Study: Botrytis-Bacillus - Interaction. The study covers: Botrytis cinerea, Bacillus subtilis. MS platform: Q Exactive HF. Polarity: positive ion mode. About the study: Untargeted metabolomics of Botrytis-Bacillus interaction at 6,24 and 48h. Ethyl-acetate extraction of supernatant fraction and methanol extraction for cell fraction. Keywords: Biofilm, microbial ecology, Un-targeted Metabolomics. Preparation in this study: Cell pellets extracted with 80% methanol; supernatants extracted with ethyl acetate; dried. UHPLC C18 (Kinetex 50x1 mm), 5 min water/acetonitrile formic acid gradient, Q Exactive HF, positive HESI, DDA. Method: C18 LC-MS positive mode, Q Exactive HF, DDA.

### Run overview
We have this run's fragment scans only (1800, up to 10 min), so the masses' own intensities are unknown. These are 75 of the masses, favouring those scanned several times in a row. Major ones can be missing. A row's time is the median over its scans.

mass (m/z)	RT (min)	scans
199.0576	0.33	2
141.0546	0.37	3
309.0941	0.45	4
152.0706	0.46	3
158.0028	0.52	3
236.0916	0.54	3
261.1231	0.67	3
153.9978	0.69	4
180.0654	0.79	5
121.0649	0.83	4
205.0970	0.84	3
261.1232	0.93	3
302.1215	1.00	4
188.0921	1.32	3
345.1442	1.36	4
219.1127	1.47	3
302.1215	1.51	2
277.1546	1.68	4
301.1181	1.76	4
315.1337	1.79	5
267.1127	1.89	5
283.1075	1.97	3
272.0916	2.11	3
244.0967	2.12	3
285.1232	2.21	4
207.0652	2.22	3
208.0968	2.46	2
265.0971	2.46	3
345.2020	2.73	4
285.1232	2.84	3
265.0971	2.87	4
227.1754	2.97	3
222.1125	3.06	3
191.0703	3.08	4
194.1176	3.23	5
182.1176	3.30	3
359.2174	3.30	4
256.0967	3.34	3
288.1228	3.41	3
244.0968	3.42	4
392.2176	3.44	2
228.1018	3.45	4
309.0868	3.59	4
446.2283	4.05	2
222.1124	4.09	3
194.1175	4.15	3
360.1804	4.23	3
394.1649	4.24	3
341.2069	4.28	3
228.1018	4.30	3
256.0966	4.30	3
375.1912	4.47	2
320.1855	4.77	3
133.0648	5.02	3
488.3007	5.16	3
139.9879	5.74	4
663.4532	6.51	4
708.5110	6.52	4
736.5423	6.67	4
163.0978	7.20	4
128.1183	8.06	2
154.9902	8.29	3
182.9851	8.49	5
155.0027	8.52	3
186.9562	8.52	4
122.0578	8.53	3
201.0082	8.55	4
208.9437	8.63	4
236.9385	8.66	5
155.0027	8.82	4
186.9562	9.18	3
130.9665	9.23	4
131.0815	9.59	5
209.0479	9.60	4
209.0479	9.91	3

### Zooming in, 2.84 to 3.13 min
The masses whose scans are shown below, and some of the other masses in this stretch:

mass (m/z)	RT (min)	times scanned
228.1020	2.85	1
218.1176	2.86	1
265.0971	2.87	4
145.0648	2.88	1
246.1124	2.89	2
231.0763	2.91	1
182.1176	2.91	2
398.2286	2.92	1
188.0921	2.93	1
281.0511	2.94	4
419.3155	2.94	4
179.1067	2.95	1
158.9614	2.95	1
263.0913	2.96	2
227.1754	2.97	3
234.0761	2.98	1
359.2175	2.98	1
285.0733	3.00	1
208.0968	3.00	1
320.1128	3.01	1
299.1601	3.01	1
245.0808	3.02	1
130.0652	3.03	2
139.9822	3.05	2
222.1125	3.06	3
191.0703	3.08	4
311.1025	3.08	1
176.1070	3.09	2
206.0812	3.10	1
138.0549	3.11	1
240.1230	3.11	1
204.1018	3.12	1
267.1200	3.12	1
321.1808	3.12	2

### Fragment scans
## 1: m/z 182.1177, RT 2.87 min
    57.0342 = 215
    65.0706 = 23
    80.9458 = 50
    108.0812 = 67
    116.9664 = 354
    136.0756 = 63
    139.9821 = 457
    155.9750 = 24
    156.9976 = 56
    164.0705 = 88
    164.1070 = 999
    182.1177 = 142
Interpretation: Ion C10H16NO2+, likely [M+H]+ of C10H15NO2; structure open.
Peak assignments:
- 182.1177 C10H16NO2+ precursor
- 164.1070 C10H14NO+
- 136.0756 C8H10NO+
- 108.0812 C7H10N+
- 57.0342 C3H5O+
Chance of each structure for C10H15NO2 [M+H]+:
- Etilefrine, CCNCC(O)c1cccc(O)c1: 14%
- other: 86%

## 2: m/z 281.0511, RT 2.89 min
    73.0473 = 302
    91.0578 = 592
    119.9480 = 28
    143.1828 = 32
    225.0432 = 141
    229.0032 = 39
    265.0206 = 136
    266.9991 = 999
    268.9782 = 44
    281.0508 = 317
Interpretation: Likely siloxane background ion.

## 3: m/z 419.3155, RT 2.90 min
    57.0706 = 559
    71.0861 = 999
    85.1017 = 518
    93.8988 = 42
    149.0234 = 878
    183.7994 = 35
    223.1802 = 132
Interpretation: Ion C26H43O4+, likely [M+H]+ of C26H42O4; structure open. Class: Benzene and substituted derivatives.
Peak assignments:
- 149.0234 C8H5O3+
- 85.1017 C6H13+
- 71.0861 C5H11+
- 57.0706 C4H9+

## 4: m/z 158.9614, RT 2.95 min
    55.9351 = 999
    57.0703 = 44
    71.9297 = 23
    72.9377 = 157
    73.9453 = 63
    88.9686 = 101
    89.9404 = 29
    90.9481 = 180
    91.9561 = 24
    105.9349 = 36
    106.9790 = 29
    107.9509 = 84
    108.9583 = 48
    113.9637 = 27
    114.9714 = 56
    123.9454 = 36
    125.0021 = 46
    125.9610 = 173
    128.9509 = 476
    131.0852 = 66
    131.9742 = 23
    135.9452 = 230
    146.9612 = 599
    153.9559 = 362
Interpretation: Likely salt cluster ion.

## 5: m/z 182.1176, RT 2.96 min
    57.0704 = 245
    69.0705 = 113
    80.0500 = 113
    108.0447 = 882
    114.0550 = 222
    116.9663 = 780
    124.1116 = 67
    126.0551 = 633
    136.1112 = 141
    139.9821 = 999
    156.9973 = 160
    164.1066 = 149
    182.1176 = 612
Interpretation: Ion C10H16NO2+, likely [M+H]+ of C10H15NO2; structure open.
Peak assignments:
- 182.1176 C10H16NO2+ precursor
- 164.1066 C10H14NO+
- 126.0551 C6H8NO2+
- 124.1116 C8H14N+
- 114.0550 C5H8NO2+
- 108.0447 C6H6NO+
- 80.0500 C5H6N+
- 69.0705 C5H9+
- 57.0704 C4H9+
Chance of each structure for C10H15NO2 [M+H]+:
- Phlebopine A, CC(C)Cn1c(C=O)ccc1CO: 14%
- CC(C)(C)n1c(C=O)ccc1CO (in silico): 3%
- other: 83%

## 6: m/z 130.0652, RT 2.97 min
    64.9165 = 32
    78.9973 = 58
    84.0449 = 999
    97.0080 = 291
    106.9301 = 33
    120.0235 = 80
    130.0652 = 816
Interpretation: Best ion formula, uncertain: C9H8N+. Some main peaks are unassigned, so the spectrum may be mixed.

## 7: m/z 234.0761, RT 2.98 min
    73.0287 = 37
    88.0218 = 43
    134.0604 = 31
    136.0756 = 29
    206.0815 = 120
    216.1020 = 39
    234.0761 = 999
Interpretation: Best ion formula, uncertain: C12H12NO4+.
Peak assignments:
- 234.0761 C12H12NO4+ precursor
- 206.0815 C11H12NO3+
- 136.0756 C8H10NO+
- 134.0604 C8H8NO+
- 73.0287 C3H5O2+
Chance of each structure for C12H11NO4 [M+H]+:
- 5,7-dimethoxy-1H-indole-3,4-dicarbaldehyde, COc1cc(OC)c2[nH]cc(C=O)c2c1C=O: 14%
- other: 86%

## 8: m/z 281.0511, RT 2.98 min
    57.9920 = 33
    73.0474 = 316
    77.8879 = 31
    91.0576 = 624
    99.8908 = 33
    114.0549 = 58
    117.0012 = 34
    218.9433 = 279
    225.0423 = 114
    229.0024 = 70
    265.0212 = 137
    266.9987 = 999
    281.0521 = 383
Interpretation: Likely siloxane background ion.

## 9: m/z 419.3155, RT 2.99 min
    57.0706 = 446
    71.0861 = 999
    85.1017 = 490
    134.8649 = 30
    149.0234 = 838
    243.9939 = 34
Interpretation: Ion C26H43O4+, likely [M+H]+ of C26H42O4; structure open. Class: Benzene and substituted derivatives.
Peak assignments:
- 149.0234 C8H5O3+
- 85.1017 C6H13+
- 71.0861 C5H11+
- 57.0706 C4H9+

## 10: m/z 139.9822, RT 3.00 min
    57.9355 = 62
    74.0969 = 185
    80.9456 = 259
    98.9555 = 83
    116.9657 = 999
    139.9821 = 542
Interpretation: Likely inorganic or metal-containing ion.

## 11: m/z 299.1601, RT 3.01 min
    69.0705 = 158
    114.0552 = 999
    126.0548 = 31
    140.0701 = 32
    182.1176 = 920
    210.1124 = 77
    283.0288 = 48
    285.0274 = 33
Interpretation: Best ion formula, uncertain: C14H23N2O5+. Class: Carboxylic acids and derivatives.
Peak assignments:
- 210.1124 C11H16NO3+
- 182.1176 C10H16NO2+
- 114.0552 C5H8NO2+
- 69.0705 C5H9+

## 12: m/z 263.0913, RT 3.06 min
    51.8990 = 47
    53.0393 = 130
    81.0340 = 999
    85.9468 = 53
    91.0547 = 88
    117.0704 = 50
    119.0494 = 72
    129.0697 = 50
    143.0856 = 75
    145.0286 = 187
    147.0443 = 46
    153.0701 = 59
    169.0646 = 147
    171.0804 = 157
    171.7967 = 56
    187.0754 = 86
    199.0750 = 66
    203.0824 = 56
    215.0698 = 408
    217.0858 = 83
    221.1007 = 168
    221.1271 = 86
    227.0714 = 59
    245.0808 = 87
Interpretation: Ion C14H15O5+, likely [M+H]+ of C14H14O5; structure open.
Peak assignments:
- 245.0808 C14H13O4+
- 227.0714 C14H11O3+
- 217.0858 C13H13O3+
- 215.0698 C13H11O3+
- 199.0750 C13H11O2+
- 187.0754 C12H11O2+
- 171.0804 C12H11O+
- 169.0646 C12H9O+
- 153.0701 C12H9+
- 147.0443 C9H7O2+
- 145.0286 C9H5O2+
- 143.0856 C11H11+
- 129.0697 C10H9+
- 119.0494 C8H7O+
- 117.0704 C9H9+
- 91.0547 C7H7+
- 81.0340 C5H5O+
- 53.0393 C4H5+

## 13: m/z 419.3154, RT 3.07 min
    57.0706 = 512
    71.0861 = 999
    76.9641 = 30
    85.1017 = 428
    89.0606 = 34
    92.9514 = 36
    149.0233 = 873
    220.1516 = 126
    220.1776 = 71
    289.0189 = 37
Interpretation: Ion C26H43O4+, likely [M+H]+ of C26H42O4; structure open. Class: Benzene and substituted derivatives.
Peak assignments:
- 149.0233 C8H5O3+
- 85.1017 C6H13+
- 71.0861 C5H11+
- 57.0706 C4H9+

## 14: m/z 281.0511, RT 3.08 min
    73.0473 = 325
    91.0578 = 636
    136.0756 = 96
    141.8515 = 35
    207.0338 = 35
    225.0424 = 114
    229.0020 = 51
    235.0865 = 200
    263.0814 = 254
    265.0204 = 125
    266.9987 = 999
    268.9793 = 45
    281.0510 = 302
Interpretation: Likely siloxane background ion.

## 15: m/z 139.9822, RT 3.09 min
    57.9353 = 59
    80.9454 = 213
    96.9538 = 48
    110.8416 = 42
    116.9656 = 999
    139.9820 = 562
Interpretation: Likely inorganic or metal-containing ion.

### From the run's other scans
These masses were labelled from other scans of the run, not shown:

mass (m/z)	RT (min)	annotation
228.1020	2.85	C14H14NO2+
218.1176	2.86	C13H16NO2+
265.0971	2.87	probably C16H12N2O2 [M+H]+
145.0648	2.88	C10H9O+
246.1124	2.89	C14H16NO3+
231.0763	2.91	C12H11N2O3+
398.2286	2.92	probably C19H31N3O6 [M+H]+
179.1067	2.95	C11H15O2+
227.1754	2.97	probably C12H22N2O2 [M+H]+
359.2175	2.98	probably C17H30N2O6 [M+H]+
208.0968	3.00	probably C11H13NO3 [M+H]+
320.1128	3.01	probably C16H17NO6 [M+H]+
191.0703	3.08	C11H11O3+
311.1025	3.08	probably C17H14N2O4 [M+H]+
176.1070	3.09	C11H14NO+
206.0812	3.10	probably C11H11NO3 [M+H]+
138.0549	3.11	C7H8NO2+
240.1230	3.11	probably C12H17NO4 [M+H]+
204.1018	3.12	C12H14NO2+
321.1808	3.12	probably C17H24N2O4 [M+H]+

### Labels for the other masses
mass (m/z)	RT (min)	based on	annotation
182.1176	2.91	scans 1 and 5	probably C10H15NO2 [M+H]+
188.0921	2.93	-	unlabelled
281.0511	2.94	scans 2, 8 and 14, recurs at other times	probably a siloxane background ion (perhaps background, or a peak's tail)
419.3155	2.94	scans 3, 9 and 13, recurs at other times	probably C26H42O4 [M+H]+ (perhaps background, or a peak's tail)
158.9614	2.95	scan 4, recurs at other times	probably a salt cluster ion (perhaps background, or a peak's tail)
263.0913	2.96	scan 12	probably C14H14O5 [M+H]+
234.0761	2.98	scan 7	tentatively C12H12NO4+
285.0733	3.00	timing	probably [M+Na]+ of the molecule that gives 263.0913 (C14H14O5)
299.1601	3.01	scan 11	tentatively C14H23N2O5+
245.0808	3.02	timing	probably [M+H-H2O]+ of the molecule that gives 263.0913 (C14H14O5)
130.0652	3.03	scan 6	tentatively C9H8N+ (the spectrum may be mixed)
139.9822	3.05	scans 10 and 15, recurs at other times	probably an inorganic or metal-containing ion (perhaps background, or a peak's tail)
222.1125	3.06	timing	probably [M+H-H2O]+ of the molecule that gives 240.1230 (C12H17NO4)
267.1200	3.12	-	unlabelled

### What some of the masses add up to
- At 2.96 min, 3 masses probably come from one molecule, C14H14O5: 263.0913 [M+H]+, 285.0733 [M+Na]+ and 245.0808 [M+H-H2O]+.
- At 3.11 min, 2 masses probably come from one molecule, C12H17NO4: 240.1230 [M+H]+ and 222.1125 [M+H-H2O]+.